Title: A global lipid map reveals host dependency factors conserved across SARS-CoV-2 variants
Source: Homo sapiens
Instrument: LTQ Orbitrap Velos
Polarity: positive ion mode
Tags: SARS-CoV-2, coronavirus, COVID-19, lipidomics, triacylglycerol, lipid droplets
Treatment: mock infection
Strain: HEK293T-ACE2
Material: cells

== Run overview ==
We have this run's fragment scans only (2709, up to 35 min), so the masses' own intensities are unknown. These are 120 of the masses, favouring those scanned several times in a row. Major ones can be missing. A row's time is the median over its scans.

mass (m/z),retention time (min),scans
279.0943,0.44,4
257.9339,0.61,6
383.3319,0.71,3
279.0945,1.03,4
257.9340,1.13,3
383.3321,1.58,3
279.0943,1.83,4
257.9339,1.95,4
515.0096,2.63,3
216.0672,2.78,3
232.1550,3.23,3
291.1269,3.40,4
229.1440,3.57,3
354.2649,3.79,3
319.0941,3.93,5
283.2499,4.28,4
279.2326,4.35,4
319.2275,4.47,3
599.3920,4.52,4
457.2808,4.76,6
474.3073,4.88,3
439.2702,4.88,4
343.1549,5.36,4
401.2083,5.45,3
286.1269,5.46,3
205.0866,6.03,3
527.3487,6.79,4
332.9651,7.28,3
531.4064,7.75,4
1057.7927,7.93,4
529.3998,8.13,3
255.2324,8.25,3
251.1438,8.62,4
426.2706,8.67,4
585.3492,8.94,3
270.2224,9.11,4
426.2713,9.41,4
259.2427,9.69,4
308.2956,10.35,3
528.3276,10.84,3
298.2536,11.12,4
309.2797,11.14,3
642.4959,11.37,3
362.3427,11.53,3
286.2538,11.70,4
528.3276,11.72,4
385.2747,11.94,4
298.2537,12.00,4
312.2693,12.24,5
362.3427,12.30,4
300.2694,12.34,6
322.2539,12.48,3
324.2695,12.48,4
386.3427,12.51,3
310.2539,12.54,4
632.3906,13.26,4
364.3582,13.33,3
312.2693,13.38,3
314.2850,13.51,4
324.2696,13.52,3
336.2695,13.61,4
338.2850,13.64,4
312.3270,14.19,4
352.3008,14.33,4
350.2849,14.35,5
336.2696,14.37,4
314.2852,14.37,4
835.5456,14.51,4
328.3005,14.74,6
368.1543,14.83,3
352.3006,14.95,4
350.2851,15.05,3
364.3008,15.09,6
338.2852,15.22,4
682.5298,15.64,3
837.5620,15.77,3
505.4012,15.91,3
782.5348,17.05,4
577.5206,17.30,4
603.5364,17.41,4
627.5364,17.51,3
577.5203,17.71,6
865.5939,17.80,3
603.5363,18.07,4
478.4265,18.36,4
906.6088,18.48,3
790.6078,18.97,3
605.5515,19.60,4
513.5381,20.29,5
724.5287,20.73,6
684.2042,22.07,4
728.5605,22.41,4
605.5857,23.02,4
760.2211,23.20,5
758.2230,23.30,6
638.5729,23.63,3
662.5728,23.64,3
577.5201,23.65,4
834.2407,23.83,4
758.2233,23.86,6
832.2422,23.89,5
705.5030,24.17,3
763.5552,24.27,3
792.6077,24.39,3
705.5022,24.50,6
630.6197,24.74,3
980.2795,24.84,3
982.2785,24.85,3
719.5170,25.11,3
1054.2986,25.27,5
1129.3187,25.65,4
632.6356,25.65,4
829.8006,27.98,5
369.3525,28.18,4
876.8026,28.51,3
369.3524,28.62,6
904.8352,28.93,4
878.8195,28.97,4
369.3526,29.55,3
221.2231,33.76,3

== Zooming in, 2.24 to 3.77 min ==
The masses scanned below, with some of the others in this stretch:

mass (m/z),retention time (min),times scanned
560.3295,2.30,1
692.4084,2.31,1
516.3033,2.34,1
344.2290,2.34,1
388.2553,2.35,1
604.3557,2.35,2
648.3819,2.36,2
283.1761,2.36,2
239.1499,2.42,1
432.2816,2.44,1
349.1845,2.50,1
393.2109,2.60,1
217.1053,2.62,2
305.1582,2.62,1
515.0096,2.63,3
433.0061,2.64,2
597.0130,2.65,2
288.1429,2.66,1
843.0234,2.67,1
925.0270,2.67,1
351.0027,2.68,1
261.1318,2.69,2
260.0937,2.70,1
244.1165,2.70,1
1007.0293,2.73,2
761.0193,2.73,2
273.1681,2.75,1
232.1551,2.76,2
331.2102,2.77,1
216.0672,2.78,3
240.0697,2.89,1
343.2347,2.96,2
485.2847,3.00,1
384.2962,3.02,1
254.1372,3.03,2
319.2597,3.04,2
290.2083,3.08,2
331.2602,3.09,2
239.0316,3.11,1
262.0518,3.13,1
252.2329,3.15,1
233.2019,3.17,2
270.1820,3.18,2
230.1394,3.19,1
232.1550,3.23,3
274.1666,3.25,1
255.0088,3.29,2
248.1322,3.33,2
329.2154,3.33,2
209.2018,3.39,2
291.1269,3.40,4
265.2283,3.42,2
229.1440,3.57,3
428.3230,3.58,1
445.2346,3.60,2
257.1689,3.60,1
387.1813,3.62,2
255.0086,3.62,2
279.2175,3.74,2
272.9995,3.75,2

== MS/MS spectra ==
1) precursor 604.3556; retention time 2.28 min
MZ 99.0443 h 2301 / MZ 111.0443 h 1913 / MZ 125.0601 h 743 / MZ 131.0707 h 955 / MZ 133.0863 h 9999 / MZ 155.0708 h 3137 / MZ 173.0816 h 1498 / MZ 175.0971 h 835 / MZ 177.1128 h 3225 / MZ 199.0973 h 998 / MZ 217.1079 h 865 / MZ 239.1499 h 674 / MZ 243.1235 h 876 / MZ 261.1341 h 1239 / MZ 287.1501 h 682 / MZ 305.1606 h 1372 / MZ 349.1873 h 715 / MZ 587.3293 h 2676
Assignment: Ion C26H54NO14+, likely [M+NH4]+ of C26H50O14; structure open.
Peak formulas, by exact mass: 587.3293 C26H51O14+ (NH3 lost); 305.1606 C14H25O7+; 287.1501 C14H23O6+; 261.1341 C12H21O6+; 243.1235 C12H19O5+; 239.1499 C10H23O6+; 217.1079 C10H17O5+; 199.0973 C10H15O4+; 177.1128 C8H17O4+; 175.0971 C8H15O4+; 173.0816 C8H13O4+; 155.0708 C8H11O3+; 133.0863 C6H13O3+; 131.0707 C6H11O3+; 125.0601 C7H9O2+; 111.0443 C6H7O2+; 99.0443 C5H7O2+

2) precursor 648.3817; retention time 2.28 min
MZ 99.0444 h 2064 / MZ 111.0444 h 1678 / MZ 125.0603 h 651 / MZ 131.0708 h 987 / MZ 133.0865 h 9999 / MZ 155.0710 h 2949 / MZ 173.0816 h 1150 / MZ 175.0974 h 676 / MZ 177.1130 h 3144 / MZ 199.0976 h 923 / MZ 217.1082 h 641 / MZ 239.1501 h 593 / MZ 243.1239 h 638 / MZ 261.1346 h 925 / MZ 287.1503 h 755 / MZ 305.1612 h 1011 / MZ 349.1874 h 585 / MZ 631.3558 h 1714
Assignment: Ion C28H58NO15+, likely [M+NH4]+ of C28H54O15; structure open.
Peak formulas, by exact mass: 631.3558 C28H55O15+ (NH3 lost); 349.1874 C16H29O8+; 305.1612 C14H25O7+; 287.1503 C14H23O6+; 261.1346 C12H21O6+; 243.1239 C12H19O5+; 239.1501 C10H23O6+; 217.1082 C10H17O5+; 199.0976 C10H15O4+; 177.1130 C8H17O4+; 175.0974 C8H15O4+; 173.0816 C8H13O4+; 155.0710 C8H11O3+; 133.0865 C6H13O3+; 131.0708 C6H11O3+; 125.0603 C7H9O2+; 111.0444 C6H7O2+; 99.0444 C5H7O2+

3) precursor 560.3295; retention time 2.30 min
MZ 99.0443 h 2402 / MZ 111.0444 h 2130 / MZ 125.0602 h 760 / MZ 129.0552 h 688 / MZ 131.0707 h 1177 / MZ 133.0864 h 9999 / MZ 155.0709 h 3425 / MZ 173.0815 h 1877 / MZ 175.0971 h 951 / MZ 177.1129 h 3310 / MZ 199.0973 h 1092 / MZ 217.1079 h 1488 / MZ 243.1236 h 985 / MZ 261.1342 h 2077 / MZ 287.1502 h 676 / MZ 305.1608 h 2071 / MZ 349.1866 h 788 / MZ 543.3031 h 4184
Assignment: Ion C24H50NO13+, likely [M+NH4]+ of C24H46O13; structure open.
Peak formulas, by exact mass: 543.3031 C24H47O13+ (NH3 lost); 305.1608 C14H25O7+; 287.1502 C14H23O6+; 261.1342 C12H21O6+; 243.1236 C12H19O5+; 217.1079 C10H17O5+; 199.0973 C10H15O4+; 177.1129 C8H17O4+; 175.0971 C8H15O4+; 173.0815 C8H13O4+; 155.0709 C8H11O3+; 133.0864 C6H13O3+; 131.0707 C6H11O3+; 129.0552 C6H9O3+; 125.0602 C7H9O2+; 111.0444 C6H7O2+; 99.0443 C5H7O2+

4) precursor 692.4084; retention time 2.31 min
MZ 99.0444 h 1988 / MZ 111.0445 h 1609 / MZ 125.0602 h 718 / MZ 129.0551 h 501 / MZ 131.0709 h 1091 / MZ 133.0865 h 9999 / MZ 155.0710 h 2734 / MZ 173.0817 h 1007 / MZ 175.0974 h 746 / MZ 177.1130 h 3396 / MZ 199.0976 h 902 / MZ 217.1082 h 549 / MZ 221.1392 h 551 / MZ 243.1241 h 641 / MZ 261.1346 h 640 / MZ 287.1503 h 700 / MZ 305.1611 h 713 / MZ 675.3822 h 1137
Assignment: Ion formula probably C30H62NO16+.
Peak formulas, by exact mass: 675.3822 C30H59O16+ (NH3 lost); 305.1611 C14H25O7+; 287.1503 C14H23O6+; 261.1346 C12H21O6+; 243.1241 C12H19O5+; 221.1392 C10H21O5+; 217.1082 C10H17O5+; 199.0976 C10H15O4+; 177.1130 C8H17O4+; 175.0974 C8H15O4+; 173.0817 C8H13O4+; 155.0710 C8H11O3+; 133.0865 C6H13O3+; 131.0709 C6H11O3+; 129.0551 C6H9O3+; 125.0602 C7H9O2+; 111.0445 C6H7O2+; 99.0444 C5H7O2+

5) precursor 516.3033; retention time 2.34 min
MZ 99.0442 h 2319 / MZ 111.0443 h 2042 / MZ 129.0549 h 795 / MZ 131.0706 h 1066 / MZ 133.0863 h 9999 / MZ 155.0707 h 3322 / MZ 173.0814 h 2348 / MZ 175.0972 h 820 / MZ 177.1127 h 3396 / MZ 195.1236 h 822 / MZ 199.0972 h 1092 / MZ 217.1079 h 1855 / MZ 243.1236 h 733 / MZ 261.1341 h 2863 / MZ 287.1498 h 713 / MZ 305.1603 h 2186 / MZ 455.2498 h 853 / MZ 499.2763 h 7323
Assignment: Ion C22H46NO12+, likely [M+NH4]+ of C22H42O12; structure open.
Structure candidates for C22H42O12 [M+NH4]+, most likely first: OCCOCCOCCOCCOC1COC2C(OCCOCCOCCOCCO)COC12 0.11; O=C(CCCCC(=O)OCCOCCOCCOCCO)OCCOCCOCCOCCO 0.05; not listed 0.84
Peak formulas, by exact mass: 499.2763 C22H43O12+ (NH3 lost); 455.2498 C20H39O11+ (C2H7NO lost); 261.1341 C12H21O6+; 243.1236 C12H19O5+; 217.1079 C10H17O5+; 199.0972 C10H15O4+; 195.1236 C8H19O5+; 177.1127 C8H17O4+; 175.0972 C8H15O4+; 173.0814 C8H13O4+; 155.0707 C8H11O3+; 133.0863 C6H13O3+; 131.0706 C6H11O3+; 129.0549 C6H9O3+; 111.0443 C6H7O2+; 99.0442 C5H7O2+

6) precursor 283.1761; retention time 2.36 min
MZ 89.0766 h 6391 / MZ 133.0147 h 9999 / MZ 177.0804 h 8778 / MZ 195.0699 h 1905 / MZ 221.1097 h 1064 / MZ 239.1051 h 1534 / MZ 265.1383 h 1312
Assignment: The ion is C12H27O7+. A better scan would help confirm this. Some main peaks are unassigned, so the spectrum may be mixed.

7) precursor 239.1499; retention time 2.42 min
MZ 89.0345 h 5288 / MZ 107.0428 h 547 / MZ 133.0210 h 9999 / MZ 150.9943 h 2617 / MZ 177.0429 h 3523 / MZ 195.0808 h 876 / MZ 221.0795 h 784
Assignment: The ion is C10H23O6+. A better scan would help confirm this. Some main peaks are unassigned, so the spectrum may be mixed.

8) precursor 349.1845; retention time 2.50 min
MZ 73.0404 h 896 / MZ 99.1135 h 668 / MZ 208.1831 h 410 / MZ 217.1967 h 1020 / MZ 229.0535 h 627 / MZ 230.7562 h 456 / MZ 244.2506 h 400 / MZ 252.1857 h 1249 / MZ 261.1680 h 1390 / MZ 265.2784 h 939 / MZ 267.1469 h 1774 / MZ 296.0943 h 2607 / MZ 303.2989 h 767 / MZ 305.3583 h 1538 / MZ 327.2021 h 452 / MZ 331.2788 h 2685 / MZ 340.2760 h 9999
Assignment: Ion formula probably C14H30NaO8+. This ion alone may not settle the call. Some main peaks are unassigned, so the spectrum may be mixed.

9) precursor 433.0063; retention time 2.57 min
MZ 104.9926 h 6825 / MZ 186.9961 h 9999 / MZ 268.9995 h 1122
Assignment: Probably not a sample metabolite as such: salt cluster ion, C10H15O10Na6+.

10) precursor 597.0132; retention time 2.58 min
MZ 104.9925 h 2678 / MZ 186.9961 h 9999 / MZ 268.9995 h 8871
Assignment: Probably not a sample metabolite as such: salt cluster ion, C14H21O14Na8+.

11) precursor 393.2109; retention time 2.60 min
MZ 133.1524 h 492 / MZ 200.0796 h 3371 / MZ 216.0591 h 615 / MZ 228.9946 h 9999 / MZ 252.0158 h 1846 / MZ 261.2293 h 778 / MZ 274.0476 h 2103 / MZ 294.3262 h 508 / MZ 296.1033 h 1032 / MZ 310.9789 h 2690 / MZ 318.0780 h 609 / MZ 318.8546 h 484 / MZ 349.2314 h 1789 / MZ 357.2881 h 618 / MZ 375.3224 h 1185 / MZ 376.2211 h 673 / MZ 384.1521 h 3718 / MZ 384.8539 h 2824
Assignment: Ion formula probably C16H34NaO9+. This ion alone may not settle the call. Some main peaks are unassigned, so the spectrum may be mixed.

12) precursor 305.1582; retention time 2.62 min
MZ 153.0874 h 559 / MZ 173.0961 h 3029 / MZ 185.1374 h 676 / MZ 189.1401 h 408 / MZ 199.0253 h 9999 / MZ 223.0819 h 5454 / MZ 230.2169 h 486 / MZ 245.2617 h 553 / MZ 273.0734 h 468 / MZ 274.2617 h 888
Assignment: The ion is C12H26NaO7+. This ion alone may not settle the call. Some main peaks are unassigned, so the spectrum may be mixed.

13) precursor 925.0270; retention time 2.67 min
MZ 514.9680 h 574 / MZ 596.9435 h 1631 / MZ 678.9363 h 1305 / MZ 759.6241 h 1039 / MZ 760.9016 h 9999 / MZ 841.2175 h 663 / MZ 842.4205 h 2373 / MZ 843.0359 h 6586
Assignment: Probably not a sample metabolite as such: salt cluster ion, C22H33O22Na12+. A better scan would help confirm this.

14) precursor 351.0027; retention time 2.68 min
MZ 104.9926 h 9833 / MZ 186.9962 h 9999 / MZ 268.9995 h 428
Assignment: Probably not a sample metabolite as such: salt cluster ion, C8H12O8Na5+.

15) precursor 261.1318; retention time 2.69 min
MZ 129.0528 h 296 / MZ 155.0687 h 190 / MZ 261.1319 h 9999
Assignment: Ion formula probably C10H22NaO6+.
Peak formulas, by exact mass: 261.1319 precursor; 155.0687 C6H12NaO3+ (C4H10O3 lost); 129.0528 C4H10NaO3+ (C6H12O3 lost)

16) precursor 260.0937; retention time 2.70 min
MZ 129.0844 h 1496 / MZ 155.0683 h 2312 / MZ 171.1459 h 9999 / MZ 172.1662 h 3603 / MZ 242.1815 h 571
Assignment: Ion formula probably C9H19NNaO4S+. A better scan would help confirm this. Some main peaks are unassigned, so the spectrum may be mixed.

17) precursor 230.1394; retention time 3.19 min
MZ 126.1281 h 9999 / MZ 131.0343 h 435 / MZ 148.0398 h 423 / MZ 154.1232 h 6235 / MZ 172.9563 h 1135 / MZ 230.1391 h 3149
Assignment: The ion is C11H20NO4+. Likely class: Carboxylic acids and derivatives.
Peak formulas, by exact mass: 230.1391 precursor; 154.1232 C9H16NO+ (C2H4O3 lost); 131.0343 C5H7O4+ (C6H13N lost); 126.1281 C8H16N+ (C3H4O4 lost)

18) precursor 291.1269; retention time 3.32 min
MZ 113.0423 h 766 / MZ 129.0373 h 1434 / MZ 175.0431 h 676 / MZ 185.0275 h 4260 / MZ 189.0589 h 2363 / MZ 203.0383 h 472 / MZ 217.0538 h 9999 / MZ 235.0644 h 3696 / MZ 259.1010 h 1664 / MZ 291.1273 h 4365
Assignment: Ion formula probably C13H23O5S+.
Peak formulas, by exact mass: 291.1273 precursor; 259.1010 C12H19O4S+ (CH4O lost); 235.0644 C9H15O5S+ (C4H8 lost); 217.0538 C9H13O4S+ (C4H10O lost); 203.0383 C8H11O4S+ (C5H12O lost); 189.0589 C8H13O3S+ (C5H10O2 lost); 175.0431 C7H11O3S+ (C6H12O2 lost); 129.0373 C6H9OS+ (C7H14O4 lost); 113.0423 C6H9S+ (C7H14O5 lost)

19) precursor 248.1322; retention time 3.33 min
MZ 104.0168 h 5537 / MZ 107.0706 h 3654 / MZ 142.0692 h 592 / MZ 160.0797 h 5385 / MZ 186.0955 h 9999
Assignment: Ion C11H22NO3S+, likely [M+H]+ of C11H21NO3S; structure open.
Structure candidates for C11H21NO3S [M+H]+, most likely first: OCCOCCOC(=S)NC1CCCCC1 (in silico) 0.21; not listed 0.79
Peak formulas, by exact mass: 186.0955 C9H16NOS+ (C2H6O2 lost); 160.0797 C7H14NOS+ (C4H8O2 lost); 142.0692 C7H12NS+ (C4H10O3 lost); 107.0706 C4H11O3+ (C7H11NS lost); 104.0168 C3H6NOS+ (C8H16O2 lost)

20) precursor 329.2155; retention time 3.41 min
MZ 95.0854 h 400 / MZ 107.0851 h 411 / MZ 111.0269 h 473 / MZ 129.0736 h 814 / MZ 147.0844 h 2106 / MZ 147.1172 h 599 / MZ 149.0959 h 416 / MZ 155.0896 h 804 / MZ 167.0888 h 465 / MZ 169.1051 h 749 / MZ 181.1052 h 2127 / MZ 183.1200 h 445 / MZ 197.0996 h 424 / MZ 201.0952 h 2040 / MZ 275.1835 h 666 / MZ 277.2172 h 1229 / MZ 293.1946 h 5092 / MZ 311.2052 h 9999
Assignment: Ion formula probably C18H33O3S+.
Peak formulas, by exact mass: 311.2052 C18H31O2S+ (H2O lost); 293.1946 C18H29OS+ (2 H2O lost); 277.2172 C18H29O2+; 275.1835 C18H27S+ (3 H2O lost); 201.0952 C10H17O2S+ (C8H16O lost); 197.0996 C11H17OS+ (C7H16O2 lost); 183.1200 C11H19S+ (C7H14O3 lost); 181.1052 C11H17S+ (C7H16O3 lost); 169.1051 C10H17S+ (C8H16O3 lost); 167.0888 C10H15S+ (C8H18O3 lost); 155.0896 C9H15S+ (C9H18O3 lost); 149.0959 C10H13O+; 147.1172 C11H15+; 147.0844 C7H15OS+ (C11H18O2 lost); 129.0736 C7H13S+; 111.0269 C6H7S+; 107.0851 C8H11+; 95.0854 C7H11+

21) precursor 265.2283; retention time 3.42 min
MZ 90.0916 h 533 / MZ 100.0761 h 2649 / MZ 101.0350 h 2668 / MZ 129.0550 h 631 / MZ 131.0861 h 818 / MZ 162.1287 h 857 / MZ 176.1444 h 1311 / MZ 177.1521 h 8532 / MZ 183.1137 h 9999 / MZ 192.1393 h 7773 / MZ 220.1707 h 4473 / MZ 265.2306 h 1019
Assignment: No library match. Formula: undetermined. Neutral losses: C2H7N to 220.1707. By mass alone: 162.1287 C11H16N+, 100.0761 C5H10NO+, 90.0916 C4H12NO+.

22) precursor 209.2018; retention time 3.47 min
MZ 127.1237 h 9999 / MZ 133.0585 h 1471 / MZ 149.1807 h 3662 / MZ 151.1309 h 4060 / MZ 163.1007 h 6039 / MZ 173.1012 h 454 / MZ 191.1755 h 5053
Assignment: Ion C13H25N2+, likely [M+H]+ of C13H24N2; structure open. Some main peaks are unassigned, so the spectrum may be mixed.

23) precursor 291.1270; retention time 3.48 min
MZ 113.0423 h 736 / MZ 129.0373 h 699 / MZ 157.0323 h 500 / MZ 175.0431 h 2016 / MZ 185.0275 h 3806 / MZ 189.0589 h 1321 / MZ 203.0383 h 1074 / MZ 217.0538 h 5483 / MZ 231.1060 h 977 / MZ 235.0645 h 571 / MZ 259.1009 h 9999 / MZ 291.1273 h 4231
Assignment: Ion formula probably C13H23O5S+.
Peak formulas, by exact mass: 291.1273 precursor; 259.1009 C12H19O4S+ (CH4O lost); 235.0645 C9H15O5S+ (C4H8 lost); 231.1060 C11H19O3S+ (C2H4O2 lost); 217.0538 C9H13O4S+ (C4H10O lost); 203.0383 C8H11O4S+ (C5H12O lost); 189.0589 C8H13O3S+ (C5H10O2 lost); 175.0431 C7H11O3S+ (C6H12O2 lost); 157.0323 C7H9O2S+ (C6H14O3 lost); 129.0373 C6H9OS+ (C7H14O4 lost); 113.0423 C6H9S+ (C7H14O5 lost)

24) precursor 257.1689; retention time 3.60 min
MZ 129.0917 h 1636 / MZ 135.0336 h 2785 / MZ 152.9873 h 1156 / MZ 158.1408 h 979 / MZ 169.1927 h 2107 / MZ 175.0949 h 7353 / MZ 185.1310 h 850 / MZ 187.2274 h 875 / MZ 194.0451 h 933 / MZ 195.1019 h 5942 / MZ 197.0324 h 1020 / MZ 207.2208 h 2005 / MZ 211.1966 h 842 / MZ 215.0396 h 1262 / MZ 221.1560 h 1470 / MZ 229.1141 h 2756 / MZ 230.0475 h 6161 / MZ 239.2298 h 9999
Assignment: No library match. Formula: undetermined. By mass alone: 158.1408 C6H16N5+.

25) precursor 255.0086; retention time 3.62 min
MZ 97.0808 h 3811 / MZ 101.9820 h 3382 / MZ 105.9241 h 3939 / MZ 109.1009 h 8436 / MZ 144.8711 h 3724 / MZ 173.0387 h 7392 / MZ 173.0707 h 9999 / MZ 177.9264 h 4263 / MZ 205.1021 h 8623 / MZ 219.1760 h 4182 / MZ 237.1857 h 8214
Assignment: Ion formula probably C10H11N2S3+. A better scan would help confirm this.

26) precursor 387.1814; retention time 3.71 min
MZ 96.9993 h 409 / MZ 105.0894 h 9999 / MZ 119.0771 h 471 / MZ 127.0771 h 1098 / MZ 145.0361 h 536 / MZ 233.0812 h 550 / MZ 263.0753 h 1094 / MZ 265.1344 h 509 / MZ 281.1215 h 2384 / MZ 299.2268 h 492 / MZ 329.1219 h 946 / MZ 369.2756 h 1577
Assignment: Ion formula probably C22H27O6+. This ion alone may not settle the call. Some main peaks are unassigned, so the spectrum may be mixed.

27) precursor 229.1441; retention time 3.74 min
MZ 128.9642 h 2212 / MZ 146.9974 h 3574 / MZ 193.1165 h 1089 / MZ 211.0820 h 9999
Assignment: The ion is C12H21O4+. A better scan would help confirm this. Some main peaks are unassigned, so the spectrum may be mixed.

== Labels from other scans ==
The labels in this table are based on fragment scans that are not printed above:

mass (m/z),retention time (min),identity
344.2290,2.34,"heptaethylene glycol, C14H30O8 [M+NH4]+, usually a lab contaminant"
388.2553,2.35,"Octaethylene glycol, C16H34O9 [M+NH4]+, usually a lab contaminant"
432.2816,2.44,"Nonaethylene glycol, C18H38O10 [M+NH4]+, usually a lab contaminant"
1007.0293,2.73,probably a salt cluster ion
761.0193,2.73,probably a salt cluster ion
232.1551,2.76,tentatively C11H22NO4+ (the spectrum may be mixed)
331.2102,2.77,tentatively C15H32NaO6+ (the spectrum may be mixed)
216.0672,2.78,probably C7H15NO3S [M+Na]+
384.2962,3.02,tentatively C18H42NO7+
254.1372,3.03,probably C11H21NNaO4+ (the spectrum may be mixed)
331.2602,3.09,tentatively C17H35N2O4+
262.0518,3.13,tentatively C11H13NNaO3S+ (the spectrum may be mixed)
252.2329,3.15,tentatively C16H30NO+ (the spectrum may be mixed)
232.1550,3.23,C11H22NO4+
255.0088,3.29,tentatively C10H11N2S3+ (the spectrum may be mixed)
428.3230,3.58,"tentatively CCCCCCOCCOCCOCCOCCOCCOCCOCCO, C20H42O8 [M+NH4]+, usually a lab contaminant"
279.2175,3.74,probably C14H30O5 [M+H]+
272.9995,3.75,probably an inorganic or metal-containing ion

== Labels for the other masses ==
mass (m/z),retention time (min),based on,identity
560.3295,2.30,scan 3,"probably C24H46O13 [M+NH4]+, in a PEG-type series, so probably a contaminant"
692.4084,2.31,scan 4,"tentatively C30H62NO16+, in a PEG-type series, so probably a contaminant"
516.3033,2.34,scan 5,"probably C22H42O12 [M+NH4]+, in a PEG-type series, so probably a contaminant"
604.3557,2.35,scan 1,"probably C26H50O14 [M+NH4]+, in a PEG-type series, so probably a contaminant"
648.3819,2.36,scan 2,"probably C28H54O15 [M+NH4]+, in a PEG-type series, so probably a contaminant"
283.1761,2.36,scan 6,probably C12H27O7+ (the spectrum may be mixed)
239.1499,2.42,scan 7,probably C10H23O6+ (the spectrum may be mixed)
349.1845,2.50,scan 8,"tentatively C14H30NaO8+ (the spectrum may be mixed), in a PEG-type series, so probably a contaminant"
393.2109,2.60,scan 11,"tentatively C16H34NaO9+ (the spectrum may be mixed), in a PEG-type series, so probably a contaminant"
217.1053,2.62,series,"probably an ethoxylated polymer, one of a series with steps of C2H4O"
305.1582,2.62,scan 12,"probably C12H26NaO7+ (the spectrum may be mixed), in a PEG-type series, so probably a contaminant"
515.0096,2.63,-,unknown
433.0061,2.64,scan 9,probably a salt cluster ion
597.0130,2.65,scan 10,probably a salt cluster ion
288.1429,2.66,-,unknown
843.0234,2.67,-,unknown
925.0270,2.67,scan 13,probably a salt cluster ion
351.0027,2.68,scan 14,probably a salt cluster ion
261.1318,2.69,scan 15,"tentatively C10H22NaO6+, in a PEG-type series, so probably a contaminant"
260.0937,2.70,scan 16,tentatively C9H19NNaO4S+ (the spectrum may be mixed)
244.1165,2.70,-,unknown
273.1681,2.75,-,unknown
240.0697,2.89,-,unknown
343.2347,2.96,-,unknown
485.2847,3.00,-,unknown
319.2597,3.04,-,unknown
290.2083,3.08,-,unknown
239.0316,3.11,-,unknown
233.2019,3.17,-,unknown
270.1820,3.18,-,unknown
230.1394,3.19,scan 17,C11H20NO4+
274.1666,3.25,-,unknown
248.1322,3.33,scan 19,probably C11H21NO3S [M+H]+
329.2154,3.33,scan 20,tentatively C18H33O3S+
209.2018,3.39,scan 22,probably C13H24N2 [M+H]+ (the spectrum may be mixed)
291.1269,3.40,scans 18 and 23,tentatively C13H23O5S+
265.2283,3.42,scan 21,unknown
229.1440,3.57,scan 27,probably C12H21O4+ (the spectrum may be mixed)
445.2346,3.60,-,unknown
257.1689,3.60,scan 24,unknown
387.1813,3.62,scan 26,tentatively C22H27O6+ (the spectrum may be mixed)
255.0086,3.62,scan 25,tentatively C10H11N2S3+